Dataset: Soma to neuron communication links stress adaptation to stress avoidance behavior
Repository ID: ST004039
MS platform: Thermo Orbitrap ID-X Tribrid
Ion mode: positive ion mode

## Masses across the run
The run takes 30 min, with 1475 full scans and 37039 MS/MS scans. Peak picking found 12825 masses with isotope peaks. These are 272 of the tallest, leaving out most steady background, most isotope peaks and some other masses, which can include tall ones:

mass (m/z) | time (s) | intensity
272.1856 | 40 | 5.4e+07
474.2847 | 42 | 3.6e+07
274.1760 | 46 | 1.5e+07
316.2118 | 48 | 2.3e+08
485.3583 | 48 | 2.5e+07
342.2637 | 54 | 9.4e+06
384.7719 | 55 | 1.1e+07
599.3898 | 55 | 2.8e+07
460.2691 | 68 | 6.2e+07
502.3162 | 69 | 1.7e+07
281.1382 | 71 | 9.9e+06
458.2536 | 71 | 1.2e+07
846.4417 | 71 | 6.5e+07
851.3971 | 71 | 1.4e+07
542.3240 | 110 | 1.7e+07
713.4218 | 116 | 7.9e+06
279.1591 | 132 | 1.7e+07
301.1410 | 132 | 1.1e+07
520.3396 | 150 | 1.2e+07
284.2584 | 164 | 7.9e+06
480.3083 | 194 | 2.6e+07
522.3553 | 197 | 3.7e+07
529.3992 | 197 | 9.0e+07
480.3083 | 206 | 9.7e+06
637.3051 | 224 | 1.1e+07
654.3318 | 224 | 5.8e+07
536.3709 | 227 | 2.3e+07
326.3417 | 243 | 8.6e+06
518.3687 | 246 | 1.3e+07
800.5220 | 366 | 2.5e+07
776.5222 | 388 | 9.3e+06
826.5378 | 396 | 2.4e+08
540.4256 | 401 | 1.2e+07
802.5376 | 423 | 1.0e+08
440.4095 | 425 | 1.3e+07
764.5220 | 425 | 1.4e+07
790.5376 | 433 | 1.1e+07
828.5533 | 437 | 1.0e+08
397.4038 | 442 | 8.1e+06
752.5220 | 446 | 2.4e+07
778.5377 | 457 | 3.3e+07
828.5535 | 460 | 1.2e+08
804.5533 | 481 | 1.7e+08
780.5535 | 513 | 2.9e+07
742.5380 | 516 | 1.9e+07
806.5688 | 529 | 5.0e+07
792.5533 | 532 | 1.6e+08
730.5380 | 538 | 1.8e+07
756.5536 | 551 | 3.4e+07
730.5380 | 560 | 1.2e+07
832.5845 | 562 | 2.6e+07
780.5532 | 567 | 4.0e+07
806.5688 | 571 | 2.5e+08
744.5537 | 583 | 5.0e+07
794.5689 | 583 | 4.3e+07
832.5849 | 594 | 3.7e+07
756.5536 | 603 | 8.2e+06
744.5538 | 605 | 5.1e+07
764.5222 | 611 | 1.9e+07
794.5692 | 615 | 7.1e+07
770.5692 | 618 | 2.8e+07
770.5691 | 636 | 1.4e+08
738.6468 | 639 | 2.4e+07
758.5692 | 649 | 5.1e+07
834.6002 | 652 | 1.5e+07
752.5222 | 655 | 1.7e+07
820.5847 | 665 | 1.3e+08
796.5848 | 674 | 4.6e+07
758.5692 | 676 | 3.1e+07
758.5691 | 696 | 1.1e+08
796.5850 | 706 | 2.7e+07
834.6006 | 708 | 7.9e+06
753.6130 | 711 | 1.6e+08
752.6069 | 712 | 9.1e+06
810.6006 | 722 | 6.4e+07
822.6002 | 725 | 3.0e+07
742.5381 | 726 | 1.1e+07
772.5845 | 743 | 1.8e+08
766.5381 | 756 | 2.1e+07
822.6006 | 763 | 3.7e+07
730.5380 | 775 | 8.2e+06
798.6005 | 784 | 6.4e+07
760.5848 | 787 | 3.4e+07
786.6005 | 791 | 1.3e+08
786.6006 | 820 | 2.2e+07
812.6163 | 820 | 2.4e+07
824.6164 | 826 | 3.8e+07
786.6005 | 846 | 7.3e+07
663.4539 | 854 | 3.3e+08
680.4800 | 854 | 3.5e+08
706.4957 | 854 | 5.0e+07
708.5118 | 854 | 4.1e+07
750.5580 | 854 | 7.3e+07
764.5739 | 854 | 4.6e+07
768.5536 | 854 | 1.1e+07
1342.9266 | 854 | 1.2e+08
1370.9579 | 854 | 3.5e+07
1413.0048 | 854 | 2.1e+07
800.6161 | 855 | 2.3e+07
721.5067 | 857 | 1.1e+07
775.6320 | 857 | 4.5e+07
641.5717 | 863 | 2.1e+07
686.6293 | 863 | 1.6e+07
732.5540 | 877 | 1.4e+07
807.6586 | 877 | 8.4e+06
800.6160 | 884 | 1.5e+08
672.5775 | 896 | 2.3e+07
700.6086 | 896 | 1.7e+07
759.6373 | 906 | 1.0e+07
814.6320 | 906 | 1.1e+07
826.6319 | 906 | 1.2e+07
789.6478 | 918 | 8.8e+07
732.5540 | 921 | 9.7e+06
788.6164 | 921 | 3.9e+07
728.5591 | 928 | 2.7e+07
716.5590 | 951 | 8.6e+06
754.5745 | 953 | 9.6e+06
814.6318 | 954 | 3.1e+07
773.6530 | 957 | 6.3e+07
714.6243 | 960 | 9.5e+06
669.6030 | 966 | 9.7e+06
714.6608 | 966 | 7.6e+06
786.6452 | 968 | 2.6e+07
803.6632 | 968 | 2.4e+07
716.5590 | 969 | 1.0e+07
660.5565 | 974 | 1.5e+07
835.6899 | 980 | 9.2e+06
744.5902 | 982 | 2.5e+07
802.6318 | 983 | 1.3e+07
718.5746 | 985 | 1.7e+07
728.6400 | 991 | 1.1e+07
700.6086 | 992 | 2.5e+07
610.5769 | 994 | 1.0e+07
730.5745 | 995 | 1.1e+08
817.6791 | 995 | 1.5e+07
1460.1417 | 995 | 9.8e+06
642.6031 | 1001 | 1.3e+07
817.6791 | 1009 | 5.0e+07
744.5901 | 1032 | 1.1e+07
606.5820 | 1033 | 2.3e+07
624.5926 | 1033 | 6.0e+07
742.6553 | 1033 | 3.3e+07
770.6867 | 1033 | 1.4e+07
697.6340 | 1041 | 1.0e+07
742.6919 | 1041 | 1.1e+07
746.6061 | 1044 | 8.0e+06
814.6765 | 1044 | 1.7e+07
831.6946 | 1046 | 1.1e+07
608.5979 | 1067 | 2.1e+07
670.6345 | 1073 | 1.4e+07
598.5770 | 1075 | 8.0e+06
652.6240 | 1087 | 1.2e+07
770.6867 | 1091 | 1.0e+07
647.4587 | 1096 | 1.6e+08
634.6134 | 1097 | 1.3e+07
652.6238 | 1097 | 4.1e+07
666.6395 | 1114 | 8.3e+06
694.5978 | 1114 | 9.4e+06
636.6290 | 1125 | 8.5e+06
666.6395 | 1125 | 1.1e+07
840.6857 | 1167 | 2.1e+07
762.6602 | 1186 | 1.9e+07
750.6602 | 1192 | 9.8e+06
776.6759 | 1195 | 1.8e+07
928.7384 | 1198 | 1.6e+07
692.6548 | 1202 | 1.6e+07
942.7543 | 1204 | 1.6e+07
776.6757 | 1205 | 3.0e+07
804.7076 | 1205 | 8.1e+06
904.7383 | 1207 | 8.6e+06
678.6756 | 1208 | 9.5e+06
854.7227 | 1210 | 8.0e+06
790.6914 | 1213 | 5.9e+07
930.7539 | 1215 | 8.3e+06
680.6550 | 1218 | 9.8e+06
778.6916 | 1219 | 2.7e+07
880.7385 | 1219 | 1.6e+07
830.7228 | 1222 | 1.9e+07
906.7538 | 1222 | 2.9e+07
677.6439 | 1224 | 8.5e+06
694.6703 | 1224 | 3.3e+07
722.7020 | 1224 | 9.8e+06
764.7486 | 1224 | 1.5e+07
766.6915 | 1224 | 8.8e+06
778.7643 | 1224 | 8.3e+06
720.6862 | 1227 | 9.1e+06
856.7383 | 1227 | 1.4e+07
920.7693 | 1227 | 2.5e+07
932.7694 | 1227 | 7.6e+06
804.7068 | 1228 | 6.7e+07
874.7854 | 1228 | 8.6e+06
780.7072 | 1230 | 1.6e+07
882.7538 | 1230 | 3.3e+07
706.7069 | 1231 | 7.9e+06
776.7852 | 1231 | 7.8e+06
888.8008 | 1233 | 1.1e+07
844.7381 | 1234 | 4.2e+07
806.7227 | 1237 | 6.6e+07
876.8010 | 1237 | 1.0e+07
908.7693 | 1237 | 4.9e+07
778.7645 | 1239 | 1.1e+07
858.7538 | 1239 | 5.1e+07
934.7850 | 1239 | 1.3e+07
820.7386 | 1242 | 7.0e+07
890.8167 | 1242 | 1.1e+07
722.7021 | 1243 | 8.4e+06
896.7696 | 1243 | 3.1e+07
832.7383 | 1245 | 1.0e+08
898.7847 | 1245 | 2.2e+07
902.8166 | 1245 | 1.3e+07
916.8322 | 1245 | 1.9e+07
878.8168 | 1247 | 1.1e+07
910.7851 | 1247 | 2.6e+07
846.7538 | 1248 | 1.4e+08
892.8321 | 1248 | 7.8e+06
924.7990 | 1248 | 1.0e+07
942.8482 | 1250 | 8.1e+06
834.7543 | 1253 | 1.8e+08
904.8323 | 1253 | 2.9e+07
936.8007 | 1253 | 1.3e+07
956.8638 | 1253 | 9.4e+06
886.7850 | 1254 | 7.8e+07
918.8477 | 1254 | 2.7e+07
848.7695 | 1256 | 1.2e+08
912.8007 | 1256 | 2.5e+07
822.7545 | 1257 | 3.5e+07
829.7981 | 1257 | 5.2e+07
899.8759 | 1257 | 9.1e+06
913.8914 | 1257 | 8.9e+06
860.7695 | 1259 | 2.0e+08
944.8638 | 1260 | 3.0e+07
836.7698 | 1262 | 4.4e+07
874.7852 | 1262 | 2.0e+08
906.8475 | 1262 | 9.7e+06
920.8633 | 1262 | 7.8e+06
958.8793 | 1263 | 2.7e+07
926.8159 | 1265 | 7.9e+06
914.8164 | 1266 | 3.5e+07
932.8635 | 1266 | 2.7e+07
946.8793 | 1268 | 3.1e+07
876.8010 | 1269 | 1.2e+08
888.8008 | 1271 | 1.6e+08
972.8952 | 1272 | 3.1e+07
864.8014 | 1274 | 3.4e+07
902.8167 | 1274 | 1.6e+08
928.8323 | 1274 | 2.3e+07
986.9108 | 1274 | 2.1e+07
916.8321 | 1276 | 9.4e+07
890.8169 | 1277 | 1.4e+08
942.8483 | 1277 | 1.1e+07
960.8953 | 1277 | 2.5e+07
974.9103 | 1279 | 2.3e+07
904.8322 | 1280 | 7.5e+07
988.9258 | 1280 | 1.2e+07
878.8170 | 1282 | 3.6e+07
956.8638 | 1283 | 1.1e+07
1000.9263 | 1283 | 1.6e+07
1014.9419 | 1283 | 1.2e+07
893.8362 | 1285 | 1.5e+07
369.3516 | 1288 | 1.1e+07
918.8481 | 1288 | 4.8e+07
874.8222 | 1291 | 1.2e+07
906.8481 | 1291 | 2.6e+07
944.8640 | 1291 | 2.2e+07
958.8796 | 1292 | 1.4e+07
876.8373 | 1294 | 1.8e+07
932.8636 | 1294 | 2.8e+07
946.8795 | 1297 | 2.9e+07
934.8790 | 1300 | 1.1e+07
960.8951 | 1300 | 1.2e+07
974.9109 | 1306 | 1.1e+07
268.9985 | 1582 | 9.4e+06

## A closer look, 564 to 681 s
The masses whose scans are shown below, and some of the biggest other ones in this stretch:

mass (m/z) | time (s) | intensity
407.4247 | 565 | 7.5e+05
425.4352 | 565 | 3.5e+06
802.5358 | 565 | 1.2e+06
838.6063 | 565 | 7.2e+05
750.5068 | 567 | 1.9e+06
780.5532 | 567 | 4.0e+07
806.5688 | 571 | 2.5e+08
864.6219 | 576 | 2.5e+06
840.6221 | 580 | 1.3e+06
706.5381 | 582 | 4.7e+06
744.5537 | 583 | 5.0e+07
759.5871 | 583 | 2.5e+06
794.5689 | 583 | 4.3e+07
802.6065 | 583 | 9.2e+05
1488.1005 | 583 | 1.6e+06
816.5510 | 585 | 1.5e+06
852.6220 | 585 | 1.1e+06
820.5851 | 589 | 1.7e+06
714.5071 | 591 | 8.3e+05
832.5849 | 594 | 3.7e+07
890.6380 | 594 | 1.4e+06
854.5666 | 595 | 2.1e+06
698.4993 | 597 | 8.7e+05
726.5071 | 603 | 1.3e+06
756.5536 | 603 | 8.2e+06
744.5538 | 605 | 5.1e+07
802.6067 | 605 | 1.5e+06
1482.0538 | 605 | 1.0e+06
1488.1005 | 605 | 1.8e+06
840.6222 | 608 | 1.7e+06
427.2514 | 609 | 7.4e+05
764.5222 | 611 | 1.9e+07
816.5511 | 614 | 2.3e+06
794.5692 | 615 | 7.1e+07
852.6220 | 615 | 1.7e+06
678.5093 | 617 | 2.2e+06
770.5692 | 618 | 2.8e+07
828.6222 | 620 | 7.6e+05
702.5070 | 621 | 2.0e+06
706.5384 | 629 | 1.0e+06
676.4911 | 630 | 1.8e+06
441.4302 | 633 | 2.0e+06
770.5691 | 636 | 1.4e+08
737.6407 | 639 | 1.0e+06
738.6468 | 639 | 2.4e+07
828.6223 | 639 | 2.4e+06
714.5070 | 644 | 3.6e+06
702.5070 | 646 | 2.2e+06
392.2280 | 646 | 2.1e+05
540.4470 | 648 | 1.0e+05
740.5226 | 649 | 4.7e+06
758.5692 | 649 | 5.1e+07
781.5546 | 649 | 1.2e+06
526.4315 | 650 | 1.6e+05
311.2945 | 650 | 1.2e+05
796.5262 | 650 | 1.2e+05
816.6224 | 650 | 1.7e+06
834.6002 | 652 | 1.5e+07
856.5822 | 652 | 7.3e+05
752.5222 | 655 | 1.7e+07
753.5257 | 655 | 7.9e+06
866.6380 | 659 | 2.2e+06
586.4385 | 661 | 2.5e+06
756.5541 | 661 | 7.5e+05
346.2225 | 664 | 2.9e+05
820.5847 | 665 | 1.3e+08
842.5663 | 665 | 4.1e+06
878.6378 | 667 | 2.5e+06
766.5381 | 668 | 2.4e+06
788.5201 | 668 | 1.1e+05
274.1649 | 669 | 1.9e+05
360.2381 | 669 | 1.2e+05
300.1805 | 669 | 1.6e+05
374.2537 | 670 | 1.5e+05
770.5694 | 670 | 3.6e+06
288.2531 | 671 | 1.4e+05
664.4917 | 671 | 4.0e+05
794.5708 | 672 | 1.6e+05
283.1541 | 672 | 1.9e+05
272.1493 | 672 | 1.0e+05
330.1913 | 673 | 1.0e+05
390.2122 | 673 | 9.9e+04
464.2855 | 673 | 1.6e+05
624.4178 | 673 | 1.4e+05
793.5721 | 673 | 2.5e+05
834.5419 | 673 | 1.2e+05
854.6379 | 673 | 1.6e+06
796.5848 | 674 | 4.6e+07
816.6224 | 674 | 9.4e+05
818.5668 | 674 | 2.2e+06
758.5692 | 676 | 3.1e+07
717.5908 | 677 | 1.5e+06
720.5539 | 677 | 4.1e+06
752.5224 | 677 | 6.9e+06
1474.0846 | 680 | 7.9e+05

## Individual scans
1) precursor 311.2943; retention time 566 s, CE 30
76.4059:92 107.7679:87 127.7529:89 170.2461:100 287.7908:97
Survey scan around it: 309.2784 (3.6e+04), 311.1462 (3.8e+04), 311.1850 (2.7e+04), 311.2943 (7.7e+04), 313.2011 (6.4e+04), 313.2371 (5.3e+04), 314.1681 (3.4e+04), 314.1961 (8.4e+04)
Ion formula probably C20H39O2+. A better scan would help confirm this. Some main peaks are unassigned, so the spectrum may be mixed.

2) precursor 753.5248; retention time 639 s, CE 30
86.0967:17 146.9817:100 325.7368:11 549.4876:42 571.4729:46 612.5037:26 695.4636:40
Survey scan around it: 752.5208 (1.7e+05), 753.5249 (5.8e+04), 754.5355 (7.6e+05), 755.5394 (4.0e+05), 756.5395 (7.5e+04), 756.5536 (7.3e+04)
Ion formula probably C42H75NO8P+. The selected precursor is its M+1 isotope peak. Estimated probability 0.68.

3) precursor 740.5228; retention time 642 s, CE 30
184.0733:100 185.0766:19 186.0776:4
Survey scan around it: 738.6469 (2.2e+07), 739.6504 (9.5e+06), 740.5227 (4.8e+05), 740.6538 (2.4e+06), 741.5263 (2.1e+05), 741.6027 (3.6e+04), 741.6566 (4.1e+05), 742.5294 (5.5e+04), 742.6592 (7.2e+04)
Ion C41H75NO8P+, likely [M+H]+ of C41H74NO8P; structure open. Estimated probability 0.94. Likely class: Glycerophospholipids.
Annotated peaks:
- m/z 184.0733 C5H15NO4P+

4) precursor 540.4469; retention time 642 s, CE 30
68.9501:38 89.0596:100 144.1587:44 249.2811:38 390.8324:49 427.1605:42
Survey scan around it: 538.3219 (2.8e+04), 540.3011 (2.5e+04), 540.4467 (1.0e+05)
The ion is C28H62NO8+. A better scan would help confirm this. Some main peaks are unassigned, so the spectrum may be mixed.

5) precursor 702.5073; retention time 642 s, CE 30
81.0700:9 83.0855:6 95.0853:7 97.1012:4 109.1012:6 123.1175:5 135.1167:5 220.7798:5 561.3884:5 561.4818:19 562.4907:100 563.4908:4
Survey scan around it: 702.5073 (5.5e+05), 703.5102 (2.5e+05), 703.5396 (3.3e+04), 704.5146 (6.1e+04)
The ion is C38H73NO8P+.

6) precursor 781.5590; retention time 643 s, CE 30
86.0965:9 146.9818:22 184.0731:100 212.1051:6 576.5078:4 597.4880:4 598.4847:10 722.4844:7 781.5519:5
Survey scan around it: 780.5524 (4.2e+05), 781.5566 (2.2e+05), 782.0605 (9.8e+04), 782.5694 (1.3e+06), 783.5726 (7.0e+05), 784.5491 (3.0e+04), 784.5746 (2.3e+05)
Ion formula probably C44H79NO8P+. The selected precursor is its M+1 isotope peak. Estimated probability 0.65.

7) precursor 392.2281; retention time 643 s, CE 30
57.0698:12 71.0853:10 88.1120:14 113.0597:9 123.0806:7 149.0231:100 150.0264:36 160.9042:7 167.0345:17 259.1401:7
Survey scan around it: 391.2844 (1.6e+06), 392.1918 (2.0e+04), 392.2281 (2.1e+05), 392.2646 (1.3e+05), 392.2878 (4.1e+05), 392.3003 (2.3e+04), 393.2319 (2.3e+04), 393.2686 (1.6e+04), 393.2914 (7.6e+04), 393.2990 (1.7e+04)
Ion formula probably C18H34NO8+. This spectrum alone may not be enough to confirm it. Estimated probability 0.73. The spectrum may be mixed.
Annotated peaks:
- m/z 167.0345 C8H7O4+
- m/z 149.0231 C8H5O3+
- m/z 123.0806 C8H11O+
- m/z 113.0597 C6H9O2+
- m/z 71.0853 C5H11+
- m/z 57.0698 C4H9+

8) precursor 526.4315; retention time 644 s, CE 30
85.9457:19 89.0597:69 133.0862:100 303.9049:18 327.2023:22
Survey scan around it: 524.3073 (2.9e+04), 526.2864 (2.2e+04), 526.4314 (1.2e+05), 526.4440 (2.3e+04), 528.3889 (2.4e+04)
Ion formula probably C27H60NO8+. Estimated probability 0.69. Likely class: Organooxygen compounds.

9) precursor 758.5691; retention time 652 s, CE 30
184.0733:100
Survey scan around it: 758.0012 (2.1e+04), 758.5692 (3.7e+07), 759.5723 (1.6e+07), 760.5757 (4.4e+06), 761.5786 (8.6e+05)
[M+H]+ of PC 34:2, C42H80NO8P. Estimated probability 0.99.
Annotated peaks:
- m/z 184.0733 C5H15NO4P+

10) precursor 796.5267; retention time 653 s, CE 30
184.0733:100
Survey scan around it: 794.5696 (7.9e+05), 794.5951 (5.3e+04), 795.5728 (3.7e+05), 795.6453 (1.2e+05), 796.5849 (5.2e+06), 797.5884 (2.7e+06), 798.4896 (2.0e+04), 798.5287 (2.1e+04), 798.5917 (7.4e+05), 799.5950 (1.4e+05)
Elutes with scan 9, and the two masses fit one molecule, C42H80NO8P, as [M+H]+ there and [M+K]+ here. Likely the lipid PC 34:2 (C42H80NO8P, [M+K]+). Another ion of the same compound would help confirm this. Estimated probability 0.75. The spectrum may be mixed.

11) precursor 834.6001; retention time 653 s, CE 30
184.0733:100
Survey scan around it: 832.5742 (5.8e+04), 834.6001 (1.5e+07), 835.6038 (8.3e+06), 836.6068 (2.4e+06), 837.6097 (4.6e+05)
Ion C48H85NO8P+, likely [M+H]+ of C48H84NO8P; structure open. Estimated probability 1.00. Likely class: Glycerophospholipids.
Annotated peaks:
- m/z 184.0733 C5H15NO4P+

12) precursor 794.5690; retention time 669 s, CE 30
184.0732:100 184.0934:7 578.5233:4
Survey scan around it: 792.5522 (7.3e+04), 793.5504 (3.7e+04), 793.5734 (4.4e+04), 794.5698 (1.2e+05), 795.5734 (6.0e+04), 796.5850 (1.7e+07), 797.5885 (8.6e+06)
The ion is C45H81NO8P+. Estimated probability 0.95. Likely class: Glycerophospholipids.
Annotated peaks:
- m/z 184.0732 C5H15NO4P+

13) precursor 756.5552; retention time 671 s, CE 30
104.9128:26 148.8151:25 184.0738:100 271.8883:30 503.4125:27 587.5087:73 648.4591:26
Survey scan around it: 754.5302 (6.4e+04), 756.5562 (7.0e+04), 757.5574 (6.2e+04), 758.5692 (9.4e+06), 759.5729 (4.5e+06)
Lipid: PC 34:3 (C42H78NO8P, [M+H]+).
Annotated peaks:
- m/z 648.4591 C34H67NO8P+
- m/z 184.0738 C5H15NO4P+

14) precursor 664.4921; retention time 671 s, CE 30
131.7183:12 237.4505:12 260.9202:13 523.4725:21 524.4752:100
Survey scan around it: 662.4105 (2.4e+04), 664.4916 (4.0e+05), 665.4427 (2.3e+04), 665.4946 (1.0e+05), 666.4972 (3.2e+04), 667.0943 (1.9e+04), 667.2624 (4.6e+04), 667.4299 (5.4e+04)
Ion formula probably C35H71NO8P+. A better scan would help confirm this.

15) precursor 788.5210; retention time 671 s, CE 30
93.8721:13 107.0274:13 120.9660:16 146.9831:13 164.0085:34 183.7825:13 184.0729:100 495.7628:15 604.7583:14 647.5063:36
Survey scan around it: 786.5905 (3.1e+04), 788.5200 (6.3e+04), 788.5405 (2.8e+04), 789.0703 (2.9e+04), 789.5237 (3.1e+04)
Ion formula probably C43H76NNaO8P+. Estimated probability 0.82. Likely class: Glycerophospholipids. A better scan would help confirm this.
Annotated peaks:
- m/z 164.0085 C2H8NNaO4P+
- m/z 146.9831 C4H4O4P+

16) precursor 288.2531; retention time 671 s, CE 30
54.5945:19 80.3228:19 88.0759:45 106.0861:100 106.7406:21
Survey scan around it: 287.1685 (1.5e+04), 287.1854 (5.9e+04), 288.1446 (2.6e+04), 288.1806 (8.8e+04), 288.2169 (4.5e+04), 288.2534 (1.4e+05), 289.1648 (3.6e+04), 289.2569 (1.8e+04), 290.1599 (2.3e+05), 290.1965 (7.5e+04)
[M+H]+ of C16H33NO3; probably Lauryl diethanolamide, CCCCCCCCCCCC(=O)N(CCO)CCO or a near isomer. Estimated probability 0.71. The spectrum may be mixed.
Ranked candidates for C16H33NO3 [M+H]+:
- Lauryl diethanolamide, CCCCCCCCCCCC(=O)N(CCO)CCO, p=0.44
- none of these, p=0.56
Annotated peaks:
- m/z 106.0861 C4H12NO2+
- m/z 88.0759 C4H10NO+

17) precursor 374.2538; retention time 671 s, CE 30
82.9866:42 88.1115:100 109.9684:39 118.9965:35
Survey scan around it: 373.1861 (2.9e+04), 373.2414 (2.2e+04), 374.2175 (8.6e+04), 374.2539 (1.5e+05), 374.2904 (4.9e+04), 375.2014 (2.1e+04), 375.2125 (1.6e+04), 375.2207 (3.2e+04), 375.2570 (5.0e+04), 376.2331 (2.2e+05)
Ion formula probably C19H36NO6+. A better scan would help confirm this. Estimated probability 0.84.
Annotated peaks:
- m/z 118.9965 C3H3O5+
- m/z 88.1115 C5H14N+

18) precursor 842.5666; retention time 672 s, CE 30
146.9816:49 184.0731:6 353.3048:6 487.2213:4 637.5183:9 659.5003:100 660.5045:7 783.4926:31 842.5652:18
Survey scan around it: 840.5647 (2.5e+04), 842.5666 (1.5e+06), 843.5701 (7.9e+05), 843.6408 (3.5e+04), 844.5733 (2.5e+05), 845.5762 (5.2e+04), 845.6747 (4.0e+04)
Ion C47H82NNaO8P+, likely [M+Na]+ of C47H82NO8P; structure open. Estimated probability 0.97. Likely class: Glycerophospholipids.
Annotated peaks:
- m/z 842.5652 C47H82NNaO8P+ (precursor)
- m/z 783.4926 C44H73NaO8P+
- m/z 637.5183 C42H69O4+
- m/z 487.2213 C25H37NaO6P+
- m/z 353.3048 C22H41O3+
- m/z 146.9816 C2H5NaO4P+

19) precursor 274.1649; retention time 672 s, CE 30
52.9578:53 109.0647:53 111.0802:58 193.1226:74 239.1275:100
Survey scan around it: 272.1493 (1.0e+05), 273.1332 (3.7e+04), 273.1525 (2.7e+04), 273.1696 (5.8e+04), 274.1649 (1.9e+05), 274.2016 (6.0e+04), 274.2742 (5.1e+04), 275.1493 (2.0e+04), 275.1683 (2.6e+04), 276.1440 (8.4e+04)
The ion is C13H24NO5+. Estimated probability 0.90.
Annotated peaks:
- m/z 239.1275 C13H19O4+
- m/z 193.1226 C12H17O2+
- m/z 111.0802 C7H11O+
- m/z 109.0647 C7H9O+

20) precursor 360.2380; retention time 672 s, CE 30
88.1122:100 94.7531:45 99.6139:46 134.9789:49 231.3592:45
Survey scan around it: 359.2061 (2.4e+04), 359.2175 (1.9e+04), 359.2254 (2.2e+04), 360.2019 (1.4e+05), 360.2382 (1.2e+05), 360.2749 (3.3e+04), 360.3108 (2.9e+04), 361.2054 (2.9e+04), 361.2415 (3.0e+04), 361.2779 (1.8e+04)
Ion formula probably C18H34NO6+. Another ion of the same compound would help confirm this. Estimated probability 0.86. The spectrum may be mixed.
Annotated peaks:
- m/z 88.1122 C5H14N+

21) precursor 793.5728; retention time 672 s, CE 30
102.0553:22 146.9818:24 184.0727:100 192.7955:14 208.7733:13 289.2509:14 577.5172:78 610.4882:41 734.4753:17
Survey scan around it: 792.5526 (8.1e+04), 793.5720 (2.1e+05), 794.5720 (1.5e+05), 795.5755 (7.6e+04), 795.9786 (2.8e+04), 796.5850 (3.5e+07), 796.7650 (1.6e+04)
Ion formula probably C41H82N2O10P+. A better scan would help confirm this. Estimated probability 0.67.
Annotated peaks:
- m/z 577.5172 C37H69O4+
- m/z 184.0727 C5H15NO4P+
- m/z 102.0553 C4H8NO2+

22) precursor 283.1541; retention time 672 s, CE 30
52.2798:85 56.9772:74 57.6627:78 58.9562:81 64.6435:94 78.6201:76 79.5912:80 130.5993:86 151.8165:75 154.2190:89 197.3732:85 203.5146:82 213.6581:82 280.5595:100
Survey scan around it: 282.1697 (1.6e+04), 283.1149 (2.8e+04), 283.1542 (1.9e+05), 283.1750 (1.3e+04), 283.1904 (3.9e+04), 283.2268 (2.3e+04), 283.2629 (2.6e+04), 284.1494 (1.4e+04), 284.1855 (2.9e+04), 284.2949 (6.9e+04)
Ion formula probably C15H23O5+. Another ion of the same compound would help confirm this. Some main peaks are unassigned, so the spectrum may be mixed.

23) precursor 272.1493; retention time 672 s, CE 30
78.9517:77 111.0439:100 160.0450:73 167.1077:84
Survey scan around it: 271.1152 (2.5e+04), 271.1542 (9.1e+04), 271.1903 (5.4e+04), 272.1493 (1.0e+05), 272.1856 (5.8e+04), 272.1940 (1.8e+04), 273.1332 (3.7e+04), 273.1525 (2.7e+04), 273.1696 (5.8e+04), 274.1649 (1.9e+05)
Ion formula probably C13H22NO5+. A better scan would help confirm this.

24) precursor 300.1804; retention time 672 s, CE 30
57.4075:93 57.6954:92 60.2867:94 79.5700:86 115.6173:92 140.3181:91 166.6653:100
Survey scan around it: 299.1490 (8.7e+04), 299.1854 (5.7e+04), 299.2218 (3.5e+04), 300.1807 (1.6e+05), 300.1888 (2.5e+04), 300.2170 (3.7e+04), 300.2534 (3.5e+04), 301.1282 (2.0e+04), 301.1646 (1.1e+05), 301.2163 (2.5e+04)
Ion formula probably C15H26NO5+. A better scan would help confirm this. Some main peaks are unassigned, so the spectrum may be mixed.

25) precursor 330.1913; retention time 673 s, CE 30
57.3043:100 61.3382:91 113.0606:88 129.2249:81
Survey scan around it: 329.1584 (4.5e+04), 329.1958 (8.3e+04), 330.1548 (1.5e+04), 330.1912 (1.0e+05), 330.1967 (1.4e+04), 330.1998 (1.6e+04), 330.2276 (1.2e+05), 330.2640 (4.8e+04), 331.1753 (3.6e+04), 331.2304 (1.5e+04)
Ion formula probably C16H28NO6+. A better scan would help confirm this. Some main peaks are unassigned, so the spectrum may be mixed. The spectrum may be mixed.

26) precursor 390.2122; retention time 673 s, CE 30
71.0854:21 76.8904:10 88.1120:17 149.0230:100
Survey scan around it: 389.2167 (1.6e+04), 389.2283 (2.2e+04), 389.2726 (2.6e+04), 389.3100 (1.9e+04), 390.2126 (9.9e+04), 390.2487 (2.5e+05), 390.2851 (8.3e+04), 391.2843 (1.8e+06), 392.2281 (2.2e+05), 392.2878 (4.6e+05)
Ion formula probably C18H32NO8+. A better scan would help confirm this. Estimated probability 0.78. The spectrum may be mixed.
Annotated peaks:
- m/z 149.0230 C8H5O3+
- m/z 88.1120 C5H14N+
- m/z 71.0854 C5H11+

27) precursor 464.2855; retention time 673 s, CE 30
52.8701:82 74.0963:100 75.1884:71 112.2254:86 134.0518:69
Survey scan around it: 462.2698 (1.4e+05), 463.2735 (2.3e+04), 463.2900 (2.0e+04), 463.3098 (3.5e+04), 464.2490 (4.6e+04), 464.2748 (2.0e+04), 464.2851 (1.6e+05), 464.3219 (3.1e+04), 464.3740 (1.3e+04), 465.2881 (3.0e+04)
Ion formula probably C22H42NO9+. Another ion of the same compound would help confirm this. Some main peaks are unassigned, so the spectrum may be mixed.

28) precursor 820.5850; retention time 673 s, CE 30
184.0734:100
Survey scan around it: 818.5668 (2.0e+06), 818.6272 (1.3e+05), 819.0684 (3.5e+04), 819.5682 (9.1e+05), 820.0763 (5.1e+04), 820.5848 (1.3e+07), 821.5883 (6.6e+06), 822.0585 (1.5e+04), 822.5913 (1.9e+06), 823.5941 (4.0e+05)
Appears at about the same time as scan 18, and together they fit one molecule, C47H82NO8P, as [M+Na]+ there and [M+H]+ here. The ion is then C47H83NO8P+.
Annotated peaks:
- m/z 184.0734 C5H15NO4P+

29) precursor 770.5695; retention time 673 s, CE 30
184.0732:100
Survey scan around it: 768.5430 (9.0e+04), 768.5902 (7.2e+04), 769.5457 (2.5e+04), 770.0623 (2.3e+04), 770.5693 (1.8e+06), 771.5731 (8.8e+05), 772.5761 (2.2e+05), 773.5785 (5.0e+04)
Ion C43H81NO8P+, likely [M+H]+ of C43H80NO8P; structure open. Estimated probability 0.98. Likely class: Glycerophospholipids.
Annotated peaks:
- m/z 184.0732 C5H15NO4P+

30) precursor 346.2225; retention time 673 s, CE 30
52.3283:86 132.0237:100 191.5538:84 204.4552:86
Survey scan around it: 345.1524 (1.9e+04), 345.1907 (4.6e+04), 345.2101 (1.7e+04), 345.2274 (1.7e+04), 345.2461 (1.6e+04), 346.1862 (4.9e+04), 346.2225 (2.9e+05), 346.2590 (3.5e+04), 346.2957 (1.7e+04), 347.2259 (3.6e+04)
Ion formula probably C17H32NO6+. A better scan would help confirm this. Some main peaks are unassigned, so the spectrum may be mixed.

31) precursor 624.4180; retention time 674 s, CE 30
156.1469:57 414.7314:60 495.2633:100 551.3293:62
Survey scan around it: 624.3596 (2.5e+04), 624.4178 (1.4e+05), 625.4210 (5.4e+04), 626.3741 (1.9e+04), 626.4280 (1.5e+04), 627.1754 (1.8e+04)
Ion formula probably C38H59NO4P+. Another ion of the same compound would help confirm this.

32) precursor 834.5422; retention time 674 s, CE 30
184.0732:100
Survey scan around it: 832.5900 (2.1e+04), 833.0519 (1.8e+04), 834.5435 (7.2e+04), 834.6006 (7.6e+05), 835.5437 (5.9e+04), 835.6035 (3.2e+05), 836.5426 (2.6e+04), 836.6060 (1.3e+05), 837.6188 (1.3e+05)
Ion formula probably C45H82KNO8P+. The spectrum may be mixed.

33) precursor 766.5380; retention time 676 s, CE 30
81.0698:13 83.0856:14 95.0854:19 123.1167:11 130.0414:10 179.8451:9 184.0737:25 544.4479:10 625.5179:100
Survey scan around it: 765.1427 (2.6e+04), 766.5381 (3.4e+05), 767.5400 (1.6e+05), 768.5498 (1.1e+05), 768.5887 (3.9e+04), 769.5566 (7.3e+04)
The ion is C43H77NO8P+. Estimated probability 1.00. Likely class: Glycerophospholipids.
Annotated peaks:
- m/z 625.5179 C41H69O4+
- m/z 544.4479 C31H63NO4P+
- m/z 184.0737 C5H15NO4P+
- m/z 123.1167 C9H15+
- m/z 95.0854 C7H11+
- m/z 83.0856 C6H11+
- m/z 81.0698 C6H9+

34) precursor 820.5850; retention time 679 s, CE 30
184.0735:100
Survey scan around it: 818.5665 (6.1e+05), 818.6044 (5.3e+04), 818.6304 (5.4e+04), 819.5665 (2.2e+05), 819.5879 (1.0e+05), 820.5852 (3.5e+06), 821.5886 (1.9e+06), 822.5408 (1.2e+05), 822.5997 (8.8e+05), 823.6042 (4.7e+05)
Elutes with scan 18, and the two masses fit one molecule, C47H82NO8P, as [M+Na]+ there and [M+H]+ here. So this ion is probably C47H83NO8P+.
Annotated peaks:
- m/z 184.0735 C5H15NO4P+

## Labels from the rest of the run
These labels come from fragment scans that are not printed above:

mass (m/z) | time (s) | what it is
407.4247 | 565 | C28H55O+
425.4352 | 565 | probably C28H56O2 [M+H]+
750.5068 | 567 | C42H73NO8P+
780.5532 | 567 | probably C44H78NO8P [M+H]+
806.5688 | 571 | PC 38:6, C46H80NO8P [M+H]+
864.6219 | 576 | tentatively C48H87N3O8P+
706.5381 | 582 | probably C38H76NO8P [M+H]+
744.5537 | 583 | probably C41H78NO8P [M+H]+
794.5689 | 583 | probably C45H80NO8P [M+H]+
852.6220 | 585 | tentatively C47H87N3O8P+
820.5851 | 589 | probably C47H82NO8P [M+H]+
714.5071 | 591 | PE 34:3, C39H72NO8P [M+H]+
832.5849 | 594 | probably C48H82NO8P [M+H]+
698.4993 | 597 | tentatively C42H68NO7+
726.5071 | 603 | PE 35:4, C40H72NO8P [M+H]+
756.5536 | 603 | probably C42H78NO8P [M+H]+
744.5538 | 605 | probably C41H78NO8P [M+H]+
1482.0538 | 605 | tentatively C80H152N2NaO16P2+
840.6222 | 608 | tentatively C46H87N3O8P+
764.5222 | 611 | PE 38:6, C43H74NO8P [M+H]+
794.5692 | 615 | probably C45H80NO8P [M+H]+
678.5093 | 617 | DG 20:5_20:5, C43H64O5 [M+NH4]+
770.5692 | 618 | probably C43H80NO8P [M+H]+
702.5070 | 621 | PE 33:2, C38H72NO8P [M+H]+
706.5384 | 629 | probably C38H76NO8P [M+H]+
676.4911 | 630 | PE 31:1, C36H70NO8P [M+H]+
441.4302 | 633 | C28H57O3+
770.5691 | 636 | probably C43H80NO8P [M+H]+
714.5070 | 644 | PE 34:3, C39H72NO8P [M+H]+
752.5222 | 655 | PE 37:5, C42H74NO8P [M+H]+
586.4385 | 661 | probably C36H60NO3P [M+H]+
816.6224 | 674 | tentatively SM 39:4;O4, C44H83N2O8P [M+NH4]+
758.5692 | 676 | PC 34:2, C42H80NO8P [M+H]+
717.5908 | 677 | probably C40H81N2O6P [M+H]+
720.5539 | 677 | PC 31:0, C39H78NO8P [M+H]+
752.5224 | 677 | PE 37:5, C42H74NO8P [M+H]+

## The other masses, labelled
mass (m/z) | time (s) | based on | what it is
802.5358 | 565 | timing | probably [M+Na]+ of the molecule that gives 780.5532 (C44H78NO8P)
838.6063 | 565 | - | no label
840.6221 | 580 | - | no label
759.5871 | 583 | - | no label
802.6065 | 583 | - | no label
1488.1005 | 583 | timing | probably [2M+H]+ of the molecule that gives 744.5537 (C41H78NO8P)
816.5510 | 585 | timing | probably [M+Na]+ of the molecule that gives 794.5689 (C45H80NO8P)
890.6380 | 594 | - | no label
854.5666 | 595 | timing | probably [M+Na]+ of the molecule that gives 832.5849 (C48H82NO8P)
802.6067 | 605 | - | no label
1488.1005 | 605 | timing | probably [2M+H]+ of the molecule that gives 744.5538 (C41H78NO8P)
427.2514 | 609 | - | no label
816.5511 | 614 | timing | probably [M+Na]+ of the molecule that gives 794.5692 (C45H80NO8P)
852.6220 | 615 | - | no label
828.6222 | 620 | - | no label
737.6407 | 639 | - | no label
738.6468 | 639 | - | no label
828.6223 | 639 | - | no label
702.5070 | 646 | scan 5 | probably C38H73NO8P+
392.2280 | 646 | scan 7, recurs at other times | tentatively C18H34NO8+ (the spectrum may be mixed) (perhaps background, or a peak's tail)
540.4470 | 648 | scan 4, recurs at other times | probably C28H62NO8+ (the spectrum may be mixed) (perhaps background, or a peak's tail)
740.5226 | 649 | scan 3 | probably C41H74NO8P [M+H]+
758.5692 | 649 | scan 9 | PC 34:2, C42H80NO8P [M+H]+
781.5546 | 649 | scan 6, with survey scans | probably an isotope peak of 780.5511
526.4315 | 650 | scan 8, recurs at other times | tentatively C27H60NO8+ (perhaps background, or a peak's tail)
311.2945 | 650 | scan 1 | tentatively C20H39O2+ (the spectrum may be mixed)
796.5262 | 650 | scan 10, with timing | probably [M+K]+ of the molecule that gives 758.5692 (PC 34:2)
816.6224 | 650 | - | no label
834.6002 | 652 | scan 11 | probably C48H84NO8P [M+H]+
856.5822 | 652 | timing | probably [M+Na]+ of the molecule that gives 834.6002 (C48H84NO8P)
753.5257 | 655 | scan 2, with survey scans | probably an isotope peak of 752.5222
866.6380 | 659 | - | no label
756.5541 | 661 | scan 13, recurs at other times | PC 34:3, C42H78NO8P [M+H]+ (perhaps background, or a peak's tail)
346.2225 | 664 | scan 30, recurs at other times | tentatively C17H32NO6+ (the spectrum may be mixed) (perhaps background, or a peak's tail)
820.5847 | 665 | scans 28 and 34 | probably C47H82NO8P [M+H]+
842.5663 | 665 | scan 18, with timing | probably [M+Na]+ of the molecule that gives 820.5847 (C47H82NO8P)
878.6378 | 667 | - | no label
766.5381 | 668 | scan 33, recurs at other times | C43H77NO8P+ (perhaps background, or a peak's tail)
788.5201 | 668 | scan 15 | tentatively C43H76NNaO8P+
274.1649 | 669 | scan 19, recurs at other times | C13H24NO5+ (perhaps background, or a peak's tail)
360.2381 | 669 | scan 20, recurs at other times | tentatively C18H34NO6+ (the spectrum may be mixed) (perhaps background, or a peak's tail)
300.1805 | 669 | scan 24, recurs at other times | tentatively C15H26NO5+ (the spectrum may be mixed) (perhaps background, or a peak's tail)
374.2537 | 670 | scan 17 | tentatively C19H36NO6+
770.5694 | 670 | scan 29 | probably C43H80NO8P [M+H]+
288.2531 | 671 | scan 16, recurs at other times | likely Lauryl diethanolamide or an isomer, C16H33NO3 [M+H]+ (the spectrum may be mixed), usually a lab contaminant (perhaps background, or a peak's tail)
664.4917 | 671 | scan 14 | tentatively C35H71NO8P+
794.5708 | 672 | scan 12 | C45H81NO8P+
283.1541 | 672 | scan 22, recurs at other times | tentatively C15H23O5+ (the spectrum may be mixed) (perhaps background, or a peak's tail)
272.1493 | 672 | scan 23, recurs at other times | tentatively C13H22NO5+ (perhaps background, or a peak's tail)
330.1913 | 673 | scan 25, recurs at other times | tentatively C16H28NO6+ (the spectrum may be mixed) (perhaps background, or a peak's tail)
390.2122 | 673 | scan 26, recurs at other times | tentatively C18H32NO8+ (the spectrum may be mixed) (perhaps background, or a peak's tail)
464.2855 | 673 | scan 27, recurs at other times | tentatively C22H42NO9+ (the spectrum may be mixed) (perhaps background, or a peak's tail)
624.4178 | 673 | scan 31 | tentatively C38H59NO4P+
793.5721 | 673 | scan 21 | tentatively C41H82N2O10P+
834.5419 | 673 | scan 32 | tentatively C45H82KNO8P+ (the spectrum may be mixed), which with 796.5848 and 818.5668 fits [M+K]+ of C45H82NO8P
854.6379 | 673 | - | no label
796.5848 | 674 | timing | probably [M+H]+ of the molecule that gives 834.5419 (tentatively C45H82NO8P)
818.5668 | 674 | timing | probably [M+Na]+ of the molecule that gives 834.5419 (tentatively C45H82NO8P)
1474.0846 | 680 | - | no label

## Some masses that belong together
- At 567 s, 2 masses probably come from one molecule, C44H78NO8P: 780.5532 [M+H]+ and 802.5358 [M+Na]+.
- At 583 s, 2 masses probably come from one molecule, C41H78NO8P: 744.5537 [M+H]+ and 1488.1005 [2M+H]+.
- At 583 s, 2 masses probably come from one molecule, C45H80NO8P: 794.5689 [M+H]+ and 816.5510 [M+Na]+.
- At 594 s, 2 masses probably come from one molecule, C48H82NO8P: 832.5849 [M+H]+ and 854.5666 [M+Na]+.
- At 605 s, 2 masses probably come from one molecule, C41H78NO8P: 744.5538 [M+H]+ and 1488.1005 [2M+H]+.
- At 615 s, 2 masses probably come from one molecule, C45H80NO8P: 794.5692 [M+H]+ and 816.5511 [M+Na]+.
- At 649 s, 2 masses probably come from one molecule, PC 34:2 (C42H80NO8P): 758.5692 [M+H]+ and 796.5262 [M+K]+.
- At 652 s, 2 masses probably come from one molecule, C48H84NO8P: 834.6002 [M+H]+ and 856.5822 [M+Na]+.
- At 665 s, 2 masses probably come from one molecule, C47H82NO8P: 820.5847 [M+H]+ and 842.5663 [M+Na]+.
- At 673 s, 3 masses probably come from one molecule, C45H82NO8P: 834.5419 [M+K]+, 796.5848 [M+H]+ and 818.5668 [M+Na]+.